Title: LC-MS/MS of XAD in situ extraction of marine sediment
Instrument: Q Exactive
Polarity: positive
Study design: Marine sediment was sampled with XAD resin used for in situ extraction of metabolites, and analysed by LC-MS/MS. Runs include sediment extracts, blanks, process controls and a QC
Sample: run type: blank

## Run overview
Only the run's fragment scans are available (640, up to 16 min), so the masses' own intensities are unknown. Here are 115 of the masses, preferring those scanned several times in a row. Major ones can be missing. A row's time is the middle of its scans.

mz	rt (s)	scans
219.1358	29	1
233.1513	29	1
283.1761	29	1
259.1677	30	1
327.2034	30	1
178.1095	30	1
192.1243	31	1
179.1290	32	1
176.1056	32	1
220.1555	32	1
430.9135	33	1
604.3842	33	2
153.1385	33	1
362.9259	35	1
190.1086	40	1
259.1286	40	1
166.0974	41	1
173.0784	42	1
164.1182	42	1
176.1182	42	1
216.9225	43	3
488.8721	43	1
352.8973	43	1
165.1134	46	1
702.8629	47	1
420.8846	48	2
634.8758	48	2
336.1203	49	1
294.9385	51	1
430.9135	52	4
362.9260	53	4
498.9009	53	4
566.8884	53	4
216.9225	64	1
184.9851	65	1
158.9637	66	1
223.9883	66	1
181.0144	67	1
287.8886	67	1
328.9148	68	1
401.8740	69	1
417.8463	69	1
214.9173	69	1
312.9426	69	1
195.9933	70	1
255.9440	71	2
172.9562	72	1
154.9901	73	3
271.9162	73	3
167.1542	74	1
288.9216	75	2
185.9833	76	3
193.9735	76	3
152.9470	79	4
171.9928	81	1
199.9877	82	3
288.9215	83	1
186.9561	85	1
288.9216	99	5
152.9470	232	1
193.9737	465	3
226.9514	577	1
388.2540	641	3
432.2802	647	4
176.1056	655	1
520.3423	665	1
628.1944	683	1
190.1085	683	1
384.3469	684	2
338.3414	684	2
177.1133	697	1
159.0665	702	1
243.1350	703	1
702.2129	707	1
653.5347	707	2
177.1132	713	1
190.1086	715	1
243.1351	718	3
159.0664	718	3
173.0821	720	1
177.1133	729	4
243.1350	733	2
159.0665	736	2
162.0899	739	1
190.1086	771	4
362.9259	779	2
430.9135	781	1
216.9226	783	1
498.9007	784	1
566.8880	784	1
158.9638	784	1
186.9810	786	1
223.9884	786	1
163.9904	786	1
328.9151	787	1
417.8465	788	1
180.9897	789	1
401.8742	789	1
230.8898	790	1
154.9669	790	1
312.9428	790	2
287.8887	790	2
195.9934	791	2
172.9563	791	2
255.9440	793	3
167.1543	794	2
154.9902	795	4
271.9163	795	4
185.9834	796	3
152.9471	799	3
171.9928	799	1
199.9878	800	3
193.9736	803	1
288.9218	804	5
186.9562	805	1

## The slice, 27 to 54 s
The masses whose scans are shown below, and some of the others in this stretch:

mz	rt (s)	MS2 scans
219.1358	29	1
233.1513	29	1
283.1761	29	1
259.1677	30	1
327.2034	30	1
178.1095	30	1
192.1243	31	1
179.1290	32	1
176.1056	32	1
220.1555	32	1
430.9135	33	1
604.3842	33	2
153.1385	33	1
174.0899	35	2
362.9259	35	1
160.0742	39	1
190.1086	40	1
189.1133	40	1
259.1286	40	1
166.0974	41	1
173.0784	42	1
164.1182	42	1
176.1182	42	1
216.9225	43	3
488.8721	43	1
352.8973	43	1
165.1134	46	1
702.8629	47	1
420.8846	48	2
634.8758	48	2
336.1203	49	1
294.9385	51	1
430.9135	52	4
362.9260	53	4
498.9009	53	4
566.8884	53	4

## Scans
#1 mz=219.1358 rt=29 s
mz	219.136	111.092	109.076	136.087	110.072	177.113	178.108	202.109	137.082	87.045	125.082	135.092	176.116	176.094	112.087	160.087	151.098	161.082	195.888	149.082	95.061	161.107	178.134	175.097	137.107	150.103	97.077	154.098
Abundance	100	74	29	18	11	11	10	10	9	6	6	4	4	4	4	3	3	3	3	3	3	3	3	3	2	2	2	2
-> Ion formula probably C10H15N6+.
Ranked candidates for C10H14N6 [M+H]+: Cc1cc(Nc2cn(C)nc2C)nc(N)n1 0.07; 1,4,7-triazecane-1,4,7-tricarbonitrile, N#CN1CCCN(C#N)CCN(C#N)CC1 0.04; other 0.89
Peak assignments: 109.076: C6H9N2+; 110.072: C5H8N3+; 111.092: C6H11N2+; 112.087: C5H10N3+; 125.082: C5H9N4+ (loss of C5H6N2); 135.092: C8H11N2+ (loss of C2H4N4); 136.087: C7H10N3+ (loss of C3H5N3); 137.082: C6H9N4+ (loss of C4H6N2); 151.098: C7H11N4+ (loss of C3H4N2); 160.087: C9H10N3+ (loss of CH5N3); 161.082: C8H9N4+ (loss of C2H6N2); 176.094: C8H10N5+ (loss of C2H5N); 202.109: C10H12N5+ (loss of NH3); 219.136: C10H15N6+ precursor

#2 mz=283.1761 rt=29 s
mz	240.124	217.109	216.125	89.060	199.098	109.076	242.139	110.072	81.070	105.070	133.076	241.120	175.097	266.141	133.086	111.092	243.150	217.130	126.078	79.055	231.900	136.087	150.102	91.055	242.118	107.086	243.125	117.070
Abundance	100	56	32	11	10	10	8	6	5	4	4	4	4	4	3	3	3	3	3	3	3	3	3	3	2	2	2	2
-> Low-mass fragments fit 110.072 C5H8N3+, 109.076 C6H9N2+, 89.060 C4H9O2+, 81.070 C6H9+.

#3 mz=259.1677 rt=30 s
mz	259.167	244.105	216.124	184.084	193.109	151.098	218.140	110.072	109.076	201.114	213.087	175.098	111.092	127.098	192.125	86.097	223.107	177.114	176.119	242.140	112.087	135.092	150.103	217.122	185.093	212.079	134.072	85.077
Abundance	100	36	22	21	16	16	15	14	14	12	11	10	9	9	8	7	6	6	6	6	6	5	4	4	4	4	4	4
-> Neutral losses: C3H6 to 217.122. Low-mass fragments fit 150.103 C8H12N3+, 134.072 C7H8N3+, 127.098 C5H11N4+, 112.087 C5H10N3+, 111.092 C6H11N2+, 110.072 C5H8N3+, 109.076 C6H9N2+, 86.097 C5H12N+, 85.077 C4H9N2+.

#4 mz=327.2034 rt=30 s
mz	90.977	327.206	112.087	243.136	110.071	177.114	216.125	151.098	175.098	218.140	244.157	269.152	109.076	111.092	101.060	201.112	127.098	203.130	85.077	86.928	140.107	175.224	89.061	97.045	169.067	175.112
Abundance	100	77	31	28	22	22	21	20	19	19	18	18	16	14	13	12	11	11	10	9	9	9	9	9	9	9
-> Low-mass fragments fit 127.098 C5H11N4+, 112.087 C5H10N3+, 111.092 C6H11N2+, 110.071 C5H8N3+, 109.076 C6H9N2+, 101.060 C5H9O2+, 89.061 C4H9O2+, 85.077 C4H9N2+.

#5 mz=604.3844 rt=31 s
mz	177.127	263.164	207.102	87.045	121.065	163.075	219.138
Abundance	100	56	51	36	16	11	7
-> [M+NH4]+ of C34H50O8, probably Cc1cc(CCC(=O)OCCOCCOCCOC(=O)CCc2cc(C)c(O)c(C(C)(C)C)c2)cc(C(C)(C)C)c1O. Class: Benzene and substituted derivatives.
Ranked candidates for C34H50O8 [M+NH4]+: Cc1cc(CCC(=O)OCCOCCOCCOC(=O)CCc2cc(C)c(O)c(C(C)(C)C)c2)cc(C(C)(C)C)c1O 0.85; other 0.15
Peak assignments: 87.045: C4H7O2+; 121.065: C8H9O+; 163.075: C10H11O2+; 177.127: C12H17O+ (piece *Cc1cc(C)c(O)c(C(C)(C)C)c1); 207.102: C12H15O3+; 219.138: C14H19O2+ (piece *C(=O)CCc1cc(C)c(O)c(C(C)(C)C)c1); 263.164: C16H23O3+ (piece *CCOC(=O)CCc1cc(C)c(O)c(C(C)(C)C)c1)

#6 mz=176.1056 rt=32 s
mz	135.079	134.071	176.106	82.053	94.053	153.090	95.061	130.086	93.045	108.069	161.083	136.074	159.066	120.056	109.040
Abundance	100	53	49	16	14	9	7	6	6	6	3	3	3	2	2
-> Low-mass fragments fit 134.071 C7H8N3+.

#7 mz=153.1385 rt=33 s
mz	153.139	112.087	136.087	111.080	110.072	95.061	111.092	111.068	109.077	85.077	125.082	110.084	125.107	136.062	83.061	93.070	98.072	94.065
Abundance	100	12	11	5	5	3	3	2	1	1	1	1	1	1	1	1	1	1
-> Composition C9H17N2+; not identified further. Another ion of the same compound would help confirm this.

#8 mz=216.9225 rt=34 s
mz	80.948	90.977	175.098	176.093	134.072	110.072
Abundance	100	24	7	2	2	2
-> Reads as inorganic or metal-containing ion.

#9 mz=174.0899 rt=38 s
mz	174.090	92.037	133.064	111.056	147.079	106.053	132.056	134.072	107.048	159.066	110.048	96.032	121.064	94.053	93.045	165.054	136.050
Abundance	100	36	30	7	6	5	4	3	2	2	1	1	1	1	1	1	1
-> Neutral losses: HCN to 147.079. Low-mass fragments fit 134.072 C7H8N3+, 132.056 C7H6N3+.

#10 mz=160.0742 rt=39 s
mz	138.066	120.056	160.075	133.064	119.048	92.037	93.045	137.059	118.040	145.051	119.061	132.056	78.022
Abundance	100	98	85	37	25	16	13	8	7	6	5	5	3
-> Neutral losses: HCN to 133.064. Low-mass fragments fit 145.051 C7H5N4+, 132.056 C7H6N3+, 120.056 C6H6N3+, 119.061 C7H7N2+, 118.040 C6H4N3+, 93.045 C5H5N2+.

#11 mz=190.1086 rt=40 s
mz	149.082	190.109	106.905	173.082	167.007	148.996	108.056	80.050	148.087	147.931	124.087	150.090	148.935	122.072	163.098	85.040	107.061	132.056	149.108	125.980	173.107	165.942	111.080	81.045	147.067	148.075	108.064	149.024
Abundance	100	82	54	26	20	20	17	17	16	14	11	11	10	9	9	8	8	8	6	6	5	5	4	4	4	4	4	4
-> Ion formula probably C9H12N5+. This spectrum alone may not be enough to confirm it.
Peak assignments: 80.050: C5H6N+; 81.045: C4H5N2+; 107.061: C6H7N2+ (loss of C3H5N3); 108.056: C5H6N3+ (loss of C4H6N2); 122.072: C6H8N3+ (loss of C3H4N2); 124.087: C6H10N3+ (loss of C3H2N2); 132.056: C7H6N3+ (loss of C2H6N2); 148.087: C8H10N3+ (loss of CH2N2); 149.082: C7H9N4+ (loss of C2H3N); 150.090: C7H10N4+•; 163.098: C8H11N4+ (loss of HCN); 190.109: C9H12N5+ precursor

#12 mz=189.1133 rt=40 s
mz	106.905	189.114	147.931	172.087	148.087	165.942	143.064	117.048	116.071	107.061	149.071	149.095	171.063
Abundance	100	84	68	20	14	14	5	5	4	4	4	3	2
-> Ion formula probably C10H13N4+. This spectrum alone may not be enough to confirm it. Some main peaks are unassigned, so the spectrum may be mixed.

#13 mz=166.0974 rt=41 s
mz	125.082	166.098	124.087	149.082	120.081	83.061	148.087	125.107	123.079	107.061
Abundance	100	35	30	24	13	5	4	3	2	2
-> C8H12N3O+; most likely C8H11N3O as [M+H]+. No structure assigned.

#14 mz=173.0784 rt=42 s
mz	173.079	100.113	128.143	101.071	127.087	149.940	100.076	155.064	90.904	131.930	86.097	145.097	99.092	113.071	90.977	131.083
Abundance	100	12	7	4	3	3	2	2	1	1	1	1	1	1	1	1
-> Low-mass fragments fit 127.087 C6H11N2O+, 101.071 C4H9N2O+, 100.076 C5H10NO+, 99.092 C5H11N2+.

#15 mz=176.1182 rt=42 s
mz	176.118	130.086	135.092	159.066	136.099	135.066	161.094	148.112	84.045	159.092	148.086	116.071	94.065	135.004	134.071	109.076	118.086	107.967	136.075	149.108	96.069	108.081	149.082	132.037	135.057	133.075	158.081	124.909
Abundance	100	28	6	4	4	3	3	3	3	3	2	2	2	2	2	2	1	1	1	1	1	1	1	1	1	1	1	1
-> Ion formula probably C10H14N3+. This spectrum alone may not be enough to confirm it.

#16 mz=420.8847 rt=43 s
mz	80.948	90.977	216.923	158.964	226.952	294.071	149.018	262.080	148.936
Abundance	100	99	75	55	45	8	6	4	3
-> Reads as inorganic or metal-containing ion.

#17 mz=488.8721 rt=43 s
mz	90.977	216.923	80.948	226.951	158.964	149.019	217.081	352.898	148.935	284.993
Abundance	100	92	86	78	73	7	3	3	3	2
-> Reads as inorganic or metal-containing ion.

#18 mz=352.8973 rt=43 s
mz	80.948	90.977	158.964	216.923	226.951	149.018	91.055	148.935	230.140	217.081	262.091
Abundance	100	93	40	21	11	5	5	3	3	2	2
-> Reads as inorganic or metal-containing ion.

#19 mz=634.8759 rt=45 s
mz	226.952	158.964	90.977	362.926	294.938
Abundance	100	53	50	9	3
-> Reads as salt cluster ion.

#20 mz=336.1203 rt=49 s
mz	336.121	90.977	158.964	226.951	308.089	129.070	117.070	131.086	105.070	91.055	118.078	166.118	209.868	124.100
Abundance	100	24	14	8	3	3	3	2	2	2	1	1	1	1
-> Low-mass fragments fit 131.086 C10H11+, 129.070 C10H9+, 117.070 C9H9+, 105.070 C8H9+, 91.055 C7H7+.

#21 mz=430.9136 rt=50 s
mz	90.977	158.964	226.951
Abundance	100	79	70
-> Reads as salt cluster ion.

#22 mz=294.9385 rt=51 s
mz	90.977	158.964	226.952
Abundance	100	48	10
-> Reads as salt cluster ion.

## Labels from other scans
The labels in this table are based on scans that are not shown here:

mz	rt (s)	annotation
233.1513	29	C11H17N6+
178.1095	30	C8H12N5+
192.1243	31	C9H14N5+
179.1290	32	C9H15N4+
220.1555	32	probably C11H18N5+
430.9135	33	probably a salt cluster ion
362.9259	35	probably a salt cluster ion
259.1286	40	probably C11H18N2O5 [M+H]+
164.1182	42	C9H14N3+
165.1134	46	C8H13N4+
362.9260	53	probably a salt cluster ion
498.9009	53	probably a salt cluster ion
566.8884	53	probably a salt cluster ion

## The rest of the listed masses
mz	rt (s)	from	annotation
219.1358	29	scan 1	tentatively C10H15N6+
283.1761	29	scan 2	unlabelled
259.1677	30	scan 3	unlabelled
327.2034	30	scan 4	unlabelled
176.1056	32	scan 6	unlabelled
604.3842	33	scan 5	likely Cc1cc(CCC(=O)OCCOCCOCCOC(=O)CCc2cc(C)c(O)c(C(C)(C)C)c2)cc(C(C)(C)C)c1O, C34H50O8 [M+NH4]+, usually a lab contaminant
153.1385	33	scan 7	probably C9H17N2+
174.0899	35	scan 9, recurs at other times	unlabelled (perhaps background, or a peak's tail)
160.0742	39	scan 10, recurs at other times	unlabelled (perhaps background, or a peak's tail)
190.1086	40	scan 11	tentatively C9H12N5+
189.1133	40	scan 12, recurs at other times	tentatively C10H13N4+ (the spectrum may be mixed) (perhaps background, or a peak's tail)
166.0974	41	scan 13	probably C8H11N3O [M+H]+
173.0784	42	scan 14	unlabelled
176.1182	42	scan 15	tentatively C10H14N3+
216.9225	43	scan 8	probably an inorganic or metal-containing ion
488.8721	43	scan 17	probably an inorganic or metal-containing ion
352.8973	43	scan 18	probably an inorganic or metal-containing ion
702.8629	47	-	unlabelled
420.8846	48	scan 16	probably an inorganic or metal-containing ion
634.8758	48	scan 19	probably a salt cluster ion
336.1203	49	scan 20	unlabelled
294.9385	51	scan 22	probably a salt cluster ion
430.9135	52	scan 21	probably a salt cluster ion